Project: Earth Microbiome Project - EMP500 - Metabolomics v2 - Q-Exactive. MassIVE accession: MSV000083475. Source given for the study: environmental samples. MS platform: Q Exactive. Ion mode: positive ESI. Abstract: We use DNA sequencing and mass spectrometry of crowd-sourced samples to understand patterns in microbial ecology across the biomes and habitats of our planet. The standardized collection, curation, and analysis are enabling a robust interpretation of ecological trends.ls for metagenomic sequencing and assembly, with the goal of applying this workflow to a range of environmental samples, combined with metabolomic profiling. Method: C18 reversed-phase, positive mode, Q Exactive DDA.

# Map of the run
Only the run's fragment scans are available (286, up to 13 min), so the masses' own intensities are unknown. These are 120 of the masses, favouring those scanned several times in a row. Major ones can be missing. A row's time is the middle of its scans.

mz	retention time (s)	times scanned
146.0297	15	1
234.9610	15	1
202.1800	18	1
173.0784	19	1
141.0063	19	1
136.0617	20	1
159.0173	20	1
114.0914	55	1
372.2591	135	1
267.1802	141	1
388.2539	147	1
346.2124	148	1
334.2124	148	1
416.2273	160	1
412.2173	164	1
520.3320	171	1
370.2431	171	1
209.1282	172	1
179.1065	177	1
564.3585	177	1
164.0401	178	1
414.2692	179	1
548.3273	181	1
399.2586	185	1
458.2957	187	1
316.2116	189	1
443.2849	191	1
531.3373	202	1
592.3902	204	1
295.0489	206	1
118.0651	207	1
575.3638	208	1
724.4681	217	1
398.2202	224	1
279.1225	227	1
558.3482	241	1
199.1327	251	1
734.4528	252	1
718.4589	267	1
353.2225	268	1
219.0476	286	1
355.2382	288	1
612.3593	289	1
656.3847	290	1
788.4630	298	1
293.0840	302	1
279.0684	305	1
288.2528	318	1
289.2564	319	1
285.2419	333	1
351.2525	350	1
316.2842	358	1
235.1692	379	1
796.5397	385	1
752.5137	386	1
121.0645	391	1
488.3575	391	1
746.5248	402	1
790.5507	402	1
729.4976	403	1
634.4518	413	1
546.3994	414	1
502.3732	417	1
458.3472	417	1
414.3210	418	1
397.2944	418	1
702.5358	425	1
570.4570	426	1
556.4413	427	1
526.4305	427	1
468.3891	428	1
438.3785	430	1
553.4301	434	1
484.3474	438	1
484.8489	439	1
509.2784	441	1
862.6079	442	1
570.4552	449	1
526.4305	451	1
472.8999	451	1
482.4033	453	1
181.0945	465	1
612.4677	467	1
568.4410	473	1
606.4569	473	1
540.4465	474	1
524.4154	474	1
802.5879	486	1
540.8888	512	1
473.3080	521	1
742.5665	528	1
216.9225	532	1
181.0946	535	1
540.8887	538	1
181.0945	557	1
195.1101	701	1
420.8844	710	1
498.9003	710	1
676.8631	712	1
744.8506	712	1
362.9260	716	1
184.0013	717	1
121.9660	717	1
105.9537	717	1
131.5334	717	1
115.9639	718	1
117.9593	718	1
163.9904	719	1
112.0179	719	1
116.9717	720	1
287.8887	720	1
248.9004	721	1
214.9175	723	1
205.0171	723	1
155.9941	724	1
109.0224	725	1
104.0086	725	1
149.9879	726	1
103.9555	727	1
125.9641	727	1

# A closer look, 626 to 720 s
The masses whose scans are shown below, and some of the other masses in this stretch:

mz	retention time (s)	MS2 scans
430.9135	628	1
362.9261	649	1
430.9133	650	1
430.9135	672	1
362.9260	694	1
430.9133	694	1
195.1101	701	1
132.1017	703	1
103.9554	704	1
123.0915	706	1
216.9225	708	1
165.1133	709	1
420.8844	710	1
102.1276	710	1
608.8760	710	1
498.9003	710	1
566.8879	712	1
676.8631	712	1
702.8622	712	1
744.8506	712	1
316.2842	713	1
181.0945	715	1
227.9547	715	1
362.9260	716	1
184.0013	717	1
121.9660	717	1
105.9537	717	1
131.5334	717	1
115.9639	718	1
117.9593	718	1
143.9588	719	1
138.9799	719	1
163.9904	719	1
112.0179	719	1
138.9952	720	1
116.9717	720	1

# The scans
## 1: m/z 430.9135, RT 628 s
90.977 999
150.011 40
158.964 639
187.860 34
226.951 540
Likely salt cluster ion. Confidence 0.84.

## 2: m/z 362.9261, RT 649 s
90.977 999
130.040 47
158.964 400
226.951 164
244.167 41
Likely salt cluster ion. Confidence 0.80.

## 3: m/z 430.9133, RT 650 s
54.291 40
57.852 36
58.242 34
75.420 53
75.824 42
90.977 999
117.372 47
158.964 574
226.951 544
Likely salt cluster ion. Confidence 0.84.

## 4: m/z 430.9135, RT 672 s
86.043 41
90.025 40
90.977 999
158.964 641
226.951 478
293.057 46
Likely salt cluster ion. Confidence 0.84.

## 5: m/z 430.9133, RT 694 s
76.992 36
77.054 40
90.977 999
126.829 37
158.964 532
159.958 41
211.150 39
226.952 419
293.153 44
Likely salt cluster ion. Confidence 0.84.

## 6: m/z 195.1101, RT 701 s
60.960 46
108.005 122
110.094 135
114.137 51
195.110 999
Ion C8H16N2NaO2+, likely [M+Na]+ of C8H16N2O2; structure open. Confidence 0.78.
Peak formulas, by exact mass: 108.005 C3H3NNaO2+ loss of C5H13N | 110.094 C5H13NNa+ loss of C3H3NO2 | 195.110 C8H16N2NaO2+ (precursor)

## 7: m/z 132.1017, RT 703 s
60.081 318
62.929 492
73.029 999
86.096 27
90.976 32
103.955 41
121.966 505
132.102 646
Ion C6H14NO2+, likely [M]+ of C6H14NO2; structure open. Confidence 0.80. Class: Organonitrogen compounds.
Peak formulas, by exact mass: 60.081 C3H10N+ loss of C3H4O2 | 73.029 C3H5O2+ loss of C3H9N | 132.102 C6H14NO2+ (precursor)
Ranked candidates: 2-formyloxyethyl(trimethyl)azanium, C[N+](C)(C)CCOC=O as [M]+, p=0.44 | Beta-alanine betaine, C[N+](C)(C)CCC(=O)[O-] as [M+H]+, p=0.11 | not listed, p=0.45

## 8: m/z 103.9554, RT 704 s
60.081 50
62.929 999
Likely inorganic or metal-containing ion. A better scan would help confirm this. Confidence 0.78.

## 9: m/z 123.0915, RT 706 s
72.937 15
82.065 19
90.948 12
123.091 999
Ion formula C7H11N2+; adduct and structure open.

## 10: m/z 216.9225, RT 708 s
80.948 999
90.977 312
Reads as salt cluster ion (C2H2O4ClNa4+). Confidence 0.97.

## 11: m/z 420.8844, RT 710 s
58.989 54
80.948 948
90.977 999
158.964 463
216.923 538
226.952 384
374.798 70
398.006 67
Likely inorganic or metal-containing ion. Confidence 0.80.

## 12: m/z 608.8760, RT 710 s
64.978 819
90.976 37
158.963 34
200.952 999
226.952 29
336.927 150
Likely inorganic or metal-containing ion. Confidence 0.80.

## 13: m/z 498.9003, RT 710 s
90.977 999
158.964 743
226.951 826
Likely salt cluster ion. Confidence 0.96.

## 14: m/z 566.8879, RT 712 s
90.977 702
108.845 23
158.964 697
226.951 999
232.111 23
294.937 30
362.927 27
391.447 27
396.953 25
Likely salt cluster ion. Confidence 0.80.

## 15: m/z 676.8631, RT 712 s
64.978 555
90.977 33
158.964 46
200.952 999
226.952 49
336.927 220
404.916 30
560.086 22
Likely inorganic or metal-containing ion. Confidence 0.80.

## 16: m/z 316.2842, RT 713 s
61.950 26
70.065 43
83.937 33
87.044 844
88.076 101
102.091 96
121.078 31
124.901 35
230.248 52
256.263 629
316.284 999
[M+H]+ of C18H37NO3; a weak lead is 2-[dodecyl(2-hydroxyethyl)amino]ethyl acetate, CCCCCCCCCCCCN(CCO)CCOC(C)=O or something close to it. Confidence 0.51.
Peak formulas, by exact mass: 70.065 C4H8N+ | 87.044 C4H7O2+ | 88.076 C4H10NO+ | 102.091 C5H12NO+ | 230.248 C14H32NO+ loss of C4H6O2 | 256.263 C16H34NO+ loss of C2H4O2 | 316.284 C18H38NO3+ (precursor)
Ranked candidates for C18H37NO3 [M+H]+: 2-[dodecyl(2-hydroxyethyl)amino]ethyl acetate, CCCCCCCCCCCCN(CCO)CCOC(C)=O, p=0.36 | not listed, p=0.64

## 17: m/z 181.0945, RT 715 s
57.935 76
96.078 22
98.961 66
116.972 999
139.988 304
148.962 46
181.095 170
Ion formula probably C7H14N2NaO2+. Some main peaks are unassigned, so the spectrum may be mixed.

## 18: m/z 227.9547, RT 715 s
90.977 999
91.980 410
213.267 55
Likely inorganic or metal-containing ion. A better scan would help confirm this. Confidence 0.78.

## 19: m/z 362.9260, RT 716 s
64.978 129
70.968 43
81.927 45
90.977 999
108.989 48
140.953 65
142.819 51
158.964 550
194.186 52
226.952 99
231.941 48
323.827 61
Likely salt cluster ion. Confidence 0.94.

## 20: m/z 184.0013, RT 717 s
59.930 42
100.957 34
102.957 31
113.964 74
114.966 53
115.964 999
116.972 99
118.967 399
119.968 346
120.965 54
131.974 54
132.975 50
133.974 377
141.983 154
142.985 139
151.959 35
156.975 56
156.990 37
Likely inorganic or metal-containing ion. Confidence 0.80.

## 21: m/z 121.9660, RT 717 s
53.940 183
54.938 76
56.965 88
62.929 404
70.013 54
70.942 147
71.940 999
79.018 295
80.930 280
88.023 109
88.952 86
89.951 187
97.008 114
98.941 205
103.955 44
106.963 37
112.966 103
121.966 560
Likely inorganic or metal-containing ion. Confidence 0.80.

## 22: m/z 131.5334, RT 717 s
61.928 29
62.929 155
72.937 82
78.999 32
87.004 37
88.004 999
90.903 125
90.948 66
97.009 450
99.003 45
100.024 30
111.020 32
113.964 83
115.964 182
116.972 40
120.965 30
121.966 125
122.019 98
Likely inorganic or metal-containing ion. A better scan would help confirm this. Confidence 0.78.

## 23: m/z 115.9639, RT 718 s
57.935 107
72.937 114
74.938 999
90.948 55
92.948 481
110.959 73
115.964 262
Likely inorganic or metal-containing ion. Confidence 0.80.

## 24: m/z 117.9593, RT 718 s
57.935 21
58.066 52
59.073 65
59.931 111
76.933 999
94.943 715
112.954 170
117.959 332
Likely inorganic or metal-containing ion. Confidence 0.80.

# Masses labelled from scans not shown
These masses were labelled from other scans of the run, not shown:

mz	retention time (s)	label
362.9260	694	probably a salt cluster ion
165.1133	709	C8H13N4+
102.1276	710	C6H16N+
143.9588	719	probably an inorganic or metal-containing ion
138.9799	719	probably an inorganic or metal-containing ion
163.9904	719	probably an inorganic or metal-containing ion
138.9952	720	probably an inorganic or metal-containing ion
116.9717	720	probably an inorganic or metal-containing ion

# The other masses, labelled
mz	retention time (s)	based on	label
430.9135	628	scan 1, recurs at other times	probably a salt cluster ion (perhaps background, or a peak's tail)
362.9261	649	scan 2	probably a salt cluster ion
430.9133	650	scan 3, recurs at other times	probably a salt cluster ion (perhaps background, or a peak's tail)
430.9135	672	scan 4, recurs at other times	probably a salt cluster ion (perhaps background, or a peak's tail)
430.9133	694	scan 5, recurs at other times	probably a salt cluster ion (perhaps background, or a peak's tail)
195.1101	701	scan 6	probably C8H16N2O2 [M+Na]+
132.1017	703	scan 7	probably C6H14NO2 [M]+
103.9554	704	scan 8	probably an inorganic or metal-containing ion
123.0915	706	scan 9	probably C7H11N2+
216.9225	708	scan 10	probably a salt cluster ion
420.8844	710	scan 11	probably an inorganic or metal-containing ion
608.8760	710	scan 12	probably an inorganic or metal-containing ion
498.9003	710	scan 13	probably a salt cluster ion
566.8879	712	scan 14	probably a salt cluster ion
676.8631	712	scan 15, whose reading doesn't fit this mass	not assigned
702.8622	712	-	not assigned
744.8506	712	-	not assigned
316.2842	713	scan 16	tentatively 2-[dodecyl(2-hydroxyethyl)amino]ethyl acetate or an isomer, C18H37NO3 [M+H]+, usually a lab contaminant
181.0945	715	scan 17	tentatively C7H14N2NaO2+ (the spectrum may be mixed)
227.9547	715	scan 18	probably an inorganic or metal-containing ion
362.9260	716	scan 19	probably a salt cluster ion
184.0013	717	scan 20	probably an inorganic or metal-containing ion
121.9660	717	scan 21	probably an inorganic or metal-containing ion
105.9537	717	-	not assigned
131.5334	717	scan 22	probably an inorganic or metal-containing ion
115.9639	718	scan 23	probably an inorganic or metal-containing ion
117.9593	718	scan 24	probably an inorganic or metal-containing ion
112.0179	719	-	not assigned